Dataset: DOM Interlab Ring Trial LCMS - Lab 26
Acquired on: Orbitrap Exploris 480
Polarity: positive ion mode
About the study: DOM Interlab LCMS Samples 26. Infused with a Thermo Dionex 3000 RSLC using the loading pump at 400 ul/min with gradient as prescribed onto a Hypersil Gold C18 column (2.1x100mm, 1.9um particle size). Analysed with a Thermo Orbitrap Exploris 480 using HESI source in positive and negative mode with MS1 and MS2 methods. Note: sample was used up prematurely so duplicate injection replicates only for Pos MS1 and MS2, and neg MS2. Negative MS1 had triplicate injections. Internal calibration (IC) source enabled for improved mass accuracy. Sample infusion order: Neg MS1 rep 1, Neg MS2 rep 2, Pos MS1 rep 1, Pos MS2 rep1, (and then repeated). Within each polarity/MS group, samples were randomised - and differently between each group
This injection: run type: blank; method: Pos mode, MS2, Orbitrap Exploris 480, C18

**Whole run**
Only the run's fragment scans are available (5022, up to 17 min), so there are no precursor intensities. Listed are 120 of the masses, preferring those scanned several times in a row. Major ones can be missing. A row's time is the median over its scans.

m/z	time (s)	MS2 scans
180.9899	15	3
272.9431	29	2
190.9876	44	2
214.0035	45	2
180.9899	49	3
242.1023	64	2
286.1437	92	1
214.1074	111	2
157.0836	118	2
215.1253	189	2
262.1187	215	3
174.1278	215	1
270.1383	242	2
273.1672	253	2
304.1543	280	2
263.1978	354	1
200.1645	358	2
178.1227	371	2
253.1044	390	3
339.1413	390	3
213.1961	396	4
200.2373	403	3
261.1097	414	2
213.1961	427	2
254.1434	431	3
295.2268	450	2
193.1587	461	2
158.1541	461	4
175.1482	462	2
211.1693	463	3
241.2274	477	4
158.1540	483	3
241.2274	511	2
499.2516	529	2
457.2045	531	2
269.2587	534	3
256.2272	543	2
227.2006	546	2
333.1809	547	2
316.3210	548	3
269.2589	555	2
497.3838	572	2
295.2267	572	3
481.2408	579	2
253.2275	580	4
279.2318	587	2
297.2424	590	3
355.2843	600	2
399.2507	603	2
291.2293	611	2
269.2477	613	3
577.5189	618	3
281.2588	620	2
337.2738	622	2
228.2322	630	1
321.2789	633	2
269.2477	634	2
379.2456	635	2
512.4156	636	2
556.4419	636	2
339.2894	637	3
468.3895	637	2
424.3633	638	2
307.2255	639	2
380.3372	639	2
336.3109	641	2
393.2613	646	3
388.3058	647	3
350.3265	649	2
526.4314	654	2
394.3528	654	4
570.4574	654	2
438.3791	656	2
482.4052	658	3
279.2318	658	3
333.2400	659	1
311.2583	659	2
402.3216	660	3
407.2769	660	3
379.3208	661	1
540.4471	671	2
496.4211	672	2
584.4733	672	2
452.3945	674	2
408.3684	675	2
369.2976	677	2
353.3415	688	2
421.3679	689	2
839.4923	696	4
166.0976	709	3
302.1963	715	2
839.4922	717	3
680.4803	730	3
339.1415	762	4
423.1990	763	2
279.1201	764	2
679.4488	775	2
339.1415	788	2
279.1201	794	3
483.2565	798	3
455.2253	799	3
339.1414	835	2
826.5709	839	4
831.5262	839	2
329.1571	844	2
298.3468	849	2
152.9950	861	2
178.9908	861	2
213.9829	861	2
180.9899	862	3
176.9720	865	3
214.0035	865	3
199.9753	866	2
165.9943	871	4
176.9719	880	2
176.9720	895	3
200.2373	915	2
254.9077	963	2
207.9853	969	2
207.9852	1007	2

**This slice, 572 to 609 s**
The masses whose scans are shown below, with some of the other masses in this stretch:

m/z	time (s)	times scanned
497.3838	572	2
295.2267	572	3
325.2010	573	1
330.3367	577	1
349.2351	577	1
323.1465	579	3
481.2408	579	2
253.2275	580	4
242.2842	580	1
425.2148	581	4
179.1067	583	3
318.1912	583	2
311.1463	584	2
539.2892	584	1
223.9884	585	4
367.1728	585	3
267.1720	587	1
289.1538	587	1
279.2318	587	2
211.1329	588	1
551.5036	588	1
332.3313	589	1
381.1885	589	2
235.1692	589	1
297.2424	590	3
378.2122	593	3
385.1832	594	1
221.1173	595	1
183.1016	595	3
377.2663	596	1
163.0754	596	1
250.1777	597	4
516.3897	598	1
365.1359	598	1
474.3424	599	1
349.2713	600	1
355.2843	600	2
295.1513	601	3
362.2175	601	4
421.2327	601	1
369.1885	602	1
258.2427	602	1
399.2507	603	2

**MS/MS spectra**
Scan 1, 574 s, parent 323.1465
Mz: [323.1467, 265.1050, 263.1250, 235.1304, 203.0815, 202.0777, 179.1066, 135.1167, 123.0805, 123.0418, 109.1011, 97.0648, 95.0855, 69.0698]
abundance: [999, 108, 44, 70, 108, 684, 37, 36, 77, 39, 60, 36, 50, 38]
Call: Ion formula probably C15H24NaO6+.

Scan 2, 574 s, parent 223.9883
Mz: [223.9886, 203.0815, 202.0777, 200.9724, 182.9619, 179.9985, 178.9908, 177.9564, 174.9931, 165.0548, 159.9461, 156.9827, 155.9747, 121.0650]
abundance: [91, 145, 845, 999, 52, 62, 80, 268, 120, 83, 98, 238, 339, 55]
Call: Likely metal adduct ion. Confidence 0.80.

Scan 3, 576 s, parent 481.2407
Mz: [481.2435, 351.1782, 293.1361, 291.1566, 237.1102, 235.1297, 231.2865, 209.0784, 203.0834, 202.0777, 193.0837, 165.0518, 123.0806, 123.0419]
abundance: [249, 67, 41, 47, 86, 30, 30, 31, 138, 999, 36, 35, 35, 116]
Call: Tentative formulas, best first: C23H38NaO9+ 0.59. If right, neutral C23H38O9, [M+Na]+. Under C23H38NaO9+: assigned ions: 351.1782 C17H28NaO6+, 293.1361 C14H22NaO5+, 291.1566 C15H24NaO4+, 237.1102 C11H18NaO4+, 123.0419 C5H8NaO2+. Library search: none.

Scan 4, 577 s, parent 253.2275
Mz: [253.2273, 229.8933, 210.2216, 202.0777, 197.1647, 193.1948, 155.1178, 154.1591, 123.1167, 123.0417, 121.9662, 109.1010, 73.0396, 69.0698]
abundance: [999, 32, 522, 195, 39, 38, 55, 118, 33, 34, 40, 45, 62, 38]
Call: Ion formula probably C15H29N2O+. This spectrum alone may not be enough to confirm it. Confidence 0.79.
Peak formulas, by exact mass: m/z 253.2273 C15H29N2O+ (precursor); m/z 210.2216 C14H28N+; m/z 197.1647 C11H21N2O+; m/z 193.1948 C14H25+; m/z 155.1178 C8H15N2O+; m/z 154.1591 C10H20N+; m/z 123.1167 C9H15+; m/z 109.1010 C8H13+; m/z 73.0396 C2H5N2O+; m/z 69.0698 C5H9+

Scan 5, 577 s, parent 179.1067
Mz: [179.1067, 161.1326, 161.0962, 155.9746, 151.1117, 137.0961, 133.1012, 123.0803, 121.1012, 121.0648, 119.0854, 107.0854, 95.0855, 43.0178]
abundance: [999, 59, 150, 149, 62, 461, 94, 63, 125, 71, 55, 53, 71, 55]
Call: C11H15O2+; most likely C11H14O2 as [M+H]+. No structure assigned. Confidence 0.82. Likely class: Organooxygen compounds.
Chance of each structure for C11H14O2 [M+H]+: 3-acetyl-2,4,4-trimethylcyclohexa-2,5-dien-1-one, CC(=O)C1=C(C)C(=O)C=CC1(C)C 0.16; 2,6-dimethyl-6-(2-oxopropyl)cyclohexa-2,4-dien-1-one, CC(=O)CC1(C)C=CC=C(C)C1=O 0.10; 5-acetyl-4,6,6-trimethylcyclohexa-2,4-dien-1-one, CC(=O)C1=C(C)C=CC(=O)C1(C)C 0.07; something else 0.67
Peak formulas, by exact mass: m/z 179.1067 C11H15O2+ (precursor); m/z 161.0962 C11H13O+; m/z 151.1117 C10H15O+; m/z 137.0961 C9H13O+; m/z 133.1012 C10H13+; m/z 121.1012 C9H13+; m/z 121.0648 C8H9O+; m/z 119.0854 C9H11+; m/z 107.0854 C8H11+; m/z 95.0855 C7H11+; m/z 43.0178 C2H3O+

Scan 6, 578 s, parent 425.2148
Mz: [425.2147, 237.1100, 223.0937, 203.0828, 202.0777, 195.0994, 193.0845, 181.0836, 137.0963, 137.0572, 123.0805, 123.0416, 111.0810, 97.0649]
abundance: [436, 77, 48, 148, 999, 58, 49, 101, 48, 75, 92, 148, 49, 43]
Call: Ion formula probably C20H34NaO8+. This spectrum alone may not be enough to confirm it. Confidence 0.66.
Peak formulas, by exact mass: m/z 425.2147 C20H34NaO8+ (precursor); m/z 237.1100 C11H18NaO4+; m/z 223.0937 C10H16NaO4+; m/z 195.0994 C9H16NaO3+; m/z 193.0845 C9H14NaO3+; m/z 181.0836 C8H14NaO3+; m/z 137.0963 C9H13O+; m/z 137.0572 C6H10NaO2+; m/z 123.0416 C5H8NaO2+; m/z 111.0810 C7H11O+; m/z 97.0649 C6H9O+

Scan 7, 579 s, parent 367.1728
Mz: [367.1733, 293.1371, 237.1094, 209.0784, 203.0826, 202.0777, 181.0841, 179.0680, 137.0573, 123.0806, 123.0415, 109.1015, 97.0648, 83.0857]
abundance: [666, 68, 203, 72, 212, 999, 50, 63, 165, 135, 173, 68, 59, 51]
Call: C17H28NaO7+; most likely C17H28O7 as [M+Na]+. No structure assigned.

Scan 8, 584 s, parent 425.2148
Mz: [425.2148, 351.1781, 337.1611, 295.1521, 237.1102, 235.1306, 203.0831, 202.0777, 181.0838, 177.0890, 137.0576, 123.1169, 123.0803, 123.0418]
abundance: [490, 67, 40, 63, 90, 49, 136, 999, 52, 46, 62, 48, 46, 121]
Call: Ion formula probably C20H34NaO8+. This spectrum alone may not be enough to confirm it. Confidence 0.65.
Peak formulas, by exact mass: m/z 425.2148 C20H34NaO8+ (precursor); m/z 351.1781 C17H28NaO6+; m/z 337.1611 C16H26NaO6+; m/z 295.1521 C14H24NaO5+; m/z 237.1102 C11H18NaO4+; m/z 235.1306 C12H20NaO3+; m/z 181.0838 C8H14NaO3+; m/z 177.0890 C9H14NaO2+; m/z 137.0576 C6H10NaO2+; m/z 123.1169 C9H15+; m/z 123.0418 C5H8NaO2+

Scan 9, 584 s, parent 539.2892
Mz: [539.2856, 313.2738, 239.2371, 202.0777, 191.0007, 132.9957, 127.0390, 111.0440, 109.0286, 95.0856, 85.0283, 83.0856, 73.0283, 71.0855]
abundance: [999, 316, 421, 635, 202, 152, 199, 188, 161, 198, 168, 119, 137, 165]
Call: By mass alone: 127.0390 C6H7O3+, 111.0440 C6H7O2+, 109.0286 C6H5O2+, 95.0856 C7H11+, 85.0283 C4H5O2+, 83.0856 C6H11+, 73.0283 C3H5O2+, 71.0855 C5H11+. No formula scored well. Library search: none.

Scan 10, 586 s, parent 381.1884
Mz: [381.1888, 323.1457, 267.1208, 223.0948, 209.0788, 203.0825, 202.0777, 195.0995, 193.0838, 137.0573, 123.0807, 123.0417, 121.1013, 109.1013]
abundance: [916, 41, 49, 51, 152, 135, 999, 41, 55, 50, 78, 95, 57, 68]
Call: C18H30NaO7+; most likely C18H30O7 as [M+Na]+. No structure assigned.

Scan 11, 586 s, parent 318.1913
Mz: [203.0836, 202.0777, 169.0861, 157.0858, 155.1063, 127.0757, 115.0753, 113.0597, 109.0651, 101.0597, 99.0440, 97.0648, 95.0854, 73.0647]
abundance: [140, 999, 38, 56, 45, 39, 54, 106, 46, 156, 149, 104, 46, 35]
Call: Ion formula probably C15H28NO6+. This spectrum alone may not be enough to confirm it. Much of the strong signal is not assigned to this ion.

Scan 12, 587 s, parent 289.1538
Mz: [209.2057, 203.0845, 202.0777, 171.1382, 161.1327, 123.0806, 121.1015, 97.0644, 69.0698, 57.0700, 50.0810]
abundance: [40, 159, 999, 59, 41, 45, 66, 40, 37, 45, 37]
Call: Ion formula C12H27NaO4P+; adduct and structure open. Another ion of the same compound would help confirm this. Much of the strong signal is not assigned to this ion.

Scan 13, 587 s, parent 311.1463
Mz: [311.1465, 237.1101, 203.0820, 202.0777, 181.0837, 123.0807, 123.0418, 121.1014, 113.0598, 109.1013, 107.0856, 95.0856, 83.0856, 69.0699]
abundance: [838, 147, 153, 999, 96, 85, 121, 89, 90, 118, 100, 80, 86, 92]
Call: Ion formula probably C14H24NaO6+.

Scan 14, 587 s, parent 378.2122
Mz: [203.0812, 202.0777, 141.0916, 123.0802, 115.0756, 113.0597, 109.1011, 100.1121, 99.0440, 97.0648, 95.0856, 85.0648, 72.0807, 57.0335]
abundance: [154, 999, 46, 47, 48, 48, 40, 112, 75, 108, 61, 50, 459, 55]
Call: Ion formula probably C17H32NO8+. Confidence 0.59.
Peak formulas, by exact mass: m/z 141.0916 C8H13O2+; m/z 115.0756 C6H11O2+; m/z 113.0597 C6H9O2+; m/z 99.0440 C5H7O2+; m/z 97.0648 C6H9O+; m/z 95.0856 C7H11+; m/z 85.0648 C5H9O+; m/z 57.0335 C3H5O+

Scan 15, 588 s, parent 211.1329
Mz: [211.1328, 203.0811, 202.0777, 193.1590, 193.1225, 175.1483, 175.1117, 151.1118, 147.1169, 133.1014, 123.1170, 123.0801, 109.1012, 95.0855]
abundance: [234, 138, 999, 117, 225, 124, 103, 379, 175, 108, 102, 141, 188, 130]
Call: C12H19O3+; most likely C12H18O3 as [M+H]+. No structure assigned. Confidence 0.95.
Peak formulas, by exact mass: m/z 211.1328 C12H19O3+ (precursor); m/z 193.1225 C12H17O2+; m/z 175.1117 C12H15O+; m/z 151.1118 C10H15O+; m/z 147.1169 C11H15+; m/z 133.1014 C10H13+; m/z 123.1170 C9H15+; m/z 109.1012 C8H13+; m/z 95.0855 C7H11+

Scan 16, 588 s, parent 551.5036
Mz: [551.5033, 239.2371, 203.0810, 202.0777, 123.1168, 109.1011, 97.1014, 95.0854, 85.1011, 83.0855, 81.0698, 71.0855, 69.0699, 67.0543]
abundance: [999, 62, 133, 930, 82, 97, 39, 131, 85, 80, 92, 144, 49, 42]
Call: Ion formula probably C35H67O4+. This spectrum alone may not be enough to confirm it.

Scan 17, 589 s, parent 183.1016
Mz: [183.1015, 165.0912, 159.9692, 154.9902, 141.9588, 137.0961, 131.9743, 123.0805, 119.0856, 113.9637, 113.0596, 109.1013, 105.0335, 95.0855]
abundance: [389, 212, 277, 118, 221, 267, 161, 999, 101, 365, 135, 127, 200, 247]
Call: C10H15O3+; most likely C10H14O3 as [M+H]+. No structure assigned. Confidence 0.73.
Peak formulas, by exact mass: m/z 183.1015 C10H15O3+ (precursor); m/z 165.0912 C10H13O2+; m/z 137.0961 C9H13O+; m/z 119.0856 C9H11+; m/z 113.0596 C6H9O2+; m/z 109.1013 C8H13+; m/z 105.0335 C7H5O+; m/z 95.0855 C7H11+

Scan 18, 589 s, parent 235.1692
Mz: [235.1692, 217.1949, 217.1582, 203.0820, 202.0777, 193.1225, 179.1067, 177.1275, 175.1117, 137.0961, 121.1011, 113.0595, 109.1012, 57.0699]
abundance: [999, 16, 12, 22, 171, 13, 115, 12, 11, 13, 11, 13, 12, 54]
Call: Ion formula probably C15H23O2+.

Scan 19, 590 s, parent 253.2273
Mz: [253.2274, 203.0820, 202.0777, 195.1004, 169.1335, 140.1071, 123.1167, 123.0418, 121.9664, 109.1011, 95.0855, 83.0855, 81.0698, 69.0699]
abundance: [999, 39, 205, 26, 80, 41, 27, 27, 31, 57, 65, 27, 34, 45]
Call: Ion formula probably C15H29N2O+. This spectrum alone may not be enough to confirm it. Confidence 0.75.
Peak formulas, by exact mass: m/z 253.2274 C15H29N2O+ (precursor); m/z 169.1335 C9H17N2O+; m/z 140.1071 C8H14NO+; m/z 123.1167 C9H15+; m/z 109.1011 C8H13+; m/z 95.0855 C7H11+; m/z 83.0855 C6H11+; m/z 81.0698 C6H9+; m/z 69.0699 C5H9+

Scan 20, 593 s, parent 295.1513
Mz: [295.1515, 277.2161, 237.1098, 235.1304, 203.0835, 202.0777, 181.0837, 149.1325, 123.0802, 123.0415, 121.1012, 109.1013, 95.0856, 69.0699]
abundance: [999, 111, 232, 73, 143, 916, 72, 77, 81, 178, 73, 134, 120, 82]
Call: Likely magnesium adduct ion: MgC16H24O2Na+. Confidence 0.56.

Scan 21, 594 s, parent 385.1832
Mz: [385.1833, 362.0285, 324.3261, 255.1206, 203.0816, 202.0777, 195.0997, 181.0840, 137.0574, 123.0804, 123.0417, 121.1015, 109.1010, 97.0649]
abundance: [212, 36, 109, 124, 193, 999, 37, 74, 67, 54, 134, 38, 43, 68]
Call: Ion formula probably C17H30NaO8+.

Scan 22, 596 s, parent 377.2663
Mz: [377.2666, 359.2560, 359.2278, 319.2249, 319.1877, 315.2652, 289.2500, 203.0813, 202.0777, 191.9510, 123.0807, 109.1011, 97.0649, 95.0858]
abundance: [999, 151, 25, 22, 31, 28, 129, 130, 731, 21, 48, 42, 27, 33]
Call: C21H38NaO4+; most likely C21H38O4 as [M+Na]+. No structure assigned.

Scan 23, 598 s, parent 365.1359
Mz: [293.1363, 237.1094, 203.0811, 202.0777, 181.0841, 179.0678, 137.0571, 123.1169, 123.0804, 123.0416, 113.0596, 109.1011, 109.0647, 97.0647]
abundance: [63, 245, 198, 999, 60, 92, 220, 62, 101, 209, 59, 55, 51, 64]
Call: By mass alone: 123.1169 C9H15+, 113.0596 C6H9O2+, 109.1011 C8H13+, 109.0647 C7H9O+, 97.0647 C6H9O+. No formula scored well. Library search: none.

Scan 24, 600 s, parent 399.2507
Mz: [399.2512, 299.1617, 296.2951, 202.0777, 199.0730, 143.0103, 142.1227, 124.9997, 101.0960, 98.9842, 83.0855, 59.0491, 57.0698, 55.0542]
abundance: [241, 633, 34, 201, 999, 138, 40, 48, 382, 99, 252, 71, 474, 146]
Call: Tri(butoxyethyl)phosphate, CCCCOCCOP(=O)(OCCOCCCC)OCCOCCCC; C18H39O7P, [M+H]+. No standard was run. Confidence 0.97.
Chance of each structure for C18H39O7P [M+H]+: Tri(butoxyethyl)phosphate, CCCCOCCOP(=O)(OCCOCCCC)OCCOCCCC 0.97; something else 0.03
Peak formulas, by exact mass: m/z 399.2512 C18H40O7P+ (precursor); m/z 299.1617 C12H28O6P+; m/z 199.0730 C6H16O5P+; m/z 143.0103 C2H8O5P+; m/z 124.9997 C2H6O4P+; m/z 101.0960 C6H13O+; m/z 98.9842 H4O4P+; m/z 83.0855 C6H11+; m/z 59.0491 C3H7O+; m/z 57.0698 C4H9+; m/z 55.0542 C4H7+

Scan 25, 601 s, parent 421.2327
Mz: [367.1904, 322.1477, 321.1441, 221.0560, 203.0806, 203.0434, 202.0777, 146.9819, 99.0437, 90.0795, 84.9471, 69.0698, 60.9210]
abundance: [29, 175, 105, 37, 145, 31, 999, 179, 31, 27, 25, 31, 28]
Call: Appears at about the same time as scan 24, and together they fit one molecule, C18H39O7P, as [M+H]+ there and [M+Na]+ here. So this ion is probably C18H39NaO7P+.

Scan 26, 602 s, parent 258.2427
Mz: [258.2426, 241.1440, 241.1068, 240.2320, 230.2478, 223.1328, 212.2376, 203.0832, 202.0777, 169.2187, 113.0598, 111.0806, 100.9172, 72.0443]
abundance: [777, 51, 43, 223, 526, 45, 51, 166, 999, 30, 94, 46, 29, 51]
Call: Ion formula probably C15H32NO2+.

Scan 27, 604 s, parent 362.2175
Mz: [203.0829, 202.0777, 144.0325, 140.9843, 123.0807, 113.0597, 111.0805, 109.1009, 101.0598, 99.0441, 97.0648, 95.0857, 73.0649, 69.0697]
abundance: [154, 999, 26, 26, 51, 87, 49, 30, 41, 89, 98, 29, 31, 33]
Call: Ion formula C17H32NO7+; adduct and structure open. Another ion of the same compound would help confirm this. Much of the strong signal is not assigned to this ion.

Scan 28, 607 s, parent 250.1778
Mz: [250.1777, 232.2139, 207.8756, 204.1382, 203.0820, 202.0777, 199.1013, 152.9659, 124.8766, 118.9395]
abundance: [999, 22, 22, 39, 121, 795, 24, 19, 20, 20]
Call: Ion formula C13H25NNaO2+; adduct and structure open. Another ion of the same compound would help confirm this.

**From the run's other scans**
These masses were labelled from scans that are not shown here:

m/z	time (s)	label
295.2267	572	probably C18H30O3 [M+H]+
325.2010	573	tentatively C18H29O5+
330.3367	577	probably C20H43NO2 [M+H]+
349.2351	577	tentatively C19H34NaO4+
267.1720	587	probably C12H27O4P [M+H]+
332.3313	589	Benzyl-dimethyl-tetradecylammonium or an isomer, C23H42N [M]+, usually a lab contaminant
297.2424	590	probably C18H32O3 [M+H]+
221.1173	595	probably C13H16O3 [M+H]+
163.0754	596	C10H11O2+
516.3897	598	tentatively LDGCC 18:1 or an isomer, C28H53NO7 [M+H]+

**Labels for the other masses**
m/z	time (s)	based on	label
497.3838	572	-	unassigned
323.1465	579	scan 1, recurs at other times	tentatively C15H24NaO6+ (perhaps background, or a peak's tail)
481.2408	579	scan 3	unassigned
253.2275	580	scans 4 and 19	tentatively C15H29N2O+
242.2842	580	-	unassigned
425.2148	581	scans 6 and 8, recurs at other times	tentatively C20H34NaO8+ (perhaps background, or a peak's tail)
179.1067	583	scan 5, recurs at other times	probably C11H14O2 [M+H]+ (perhaps background, or a peak's tail)
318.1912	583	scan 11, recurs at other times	tentatively C15H28NO6+ (the spectrum may be mixed) (perhaps background, or a peak's tail)
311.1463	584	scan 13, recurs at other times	tentatively C14H24NaO6+ (perhaps background, or a peak's tail)
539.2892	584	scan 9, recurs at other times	unassigned (perhaps background, or a peak's tail)
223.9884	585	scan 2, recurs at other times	probably a metal adduct ion (perhaps background, or a peak's tail)
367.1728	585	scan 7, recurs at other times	probably C17H28O7 [M+Na]+ (perhaps background, or a peak's tail)
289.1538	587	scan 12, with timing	probably [M+Na]+ of the molecule that gives 267.1720 (C12H27O4P)
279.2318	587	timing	probably [M+H-H2O]+ of the molecule that gives 297.2424 (C18H32O3)
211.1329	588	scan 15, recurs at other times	probably C12H18O3 [M+H]+ (perhaps background, or a peak's tail)
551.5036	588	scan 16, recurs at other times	tentatively C35H67O4+ (perhaps background, or a peak's tail)
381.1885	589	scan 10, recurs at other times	probably C18H30O7 [M+Na]+ (perhaps background, or a peak's tail)
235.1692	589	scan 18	tentatively C15H23O2+
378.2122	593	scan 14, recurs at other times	tentatively C17H32NO8+ (perhaps background, or a peak's tail)
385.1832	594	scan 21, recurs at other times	tentatively C17H30NaO8+ (perhaps background, or a peak's tail)
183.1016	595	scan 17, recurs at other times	probably C10H14O3 [M+H]+ (perhaps background, or a peak's tail)
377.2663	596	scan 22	probably C21H38O4 [M+Na]+
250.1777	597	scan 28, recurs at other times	probably C13H25NNaO2+ (perhaps background, or a peak's tail)
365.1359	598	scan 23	unassigned
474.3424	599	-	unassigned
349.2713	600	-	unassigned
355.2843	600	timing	probably [M+H]+ of the molecule that gives 377.2663 (C21H38O4)
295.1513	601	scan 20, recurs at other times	probably a magnesium adduct ion (perhaps background, or a peak's tail)
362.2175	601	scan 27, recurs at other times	probably C17H32NO7+ (the spectrum may be mixed) (perhaps background, or a peak's tail)
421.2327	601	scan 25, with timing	probably [M+Na]+ of the molecule that gives 399.2507 (Tri(butoxyethyl)phosphate), usually a lab contaminant
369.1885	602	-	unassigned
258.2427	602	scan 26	tentatively C15H32NO2+
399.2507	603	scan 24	Tri(butoxyethyl)phosphate, C18H39O7P [M+H]+, usually a lab contaminant

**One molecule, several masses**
- At 587 s, 2 masses probably come from one molecule, C12H27O4P: 267.1720 [M+H]+ and 289.1538 [M+Na]+.
- At 590 s, 2 masses probably come from one molecule, C18H32O3: 297.2424 [M+H]+ and 279.2318 [M+H-H2O]+.
- At 596 s, 2 masses probably come from one molecule, C21H38O4: 377.2663 [M+Na]+ and 355.2843 [M+H]+.
- At 603 s, 2 masses probably come from one molecule, Tri(butoxyethyl)phosphate (C18H39O7P), usually a lab contaminant: 399.2507 [M+H]+ and 421.2327 [M+Na]+.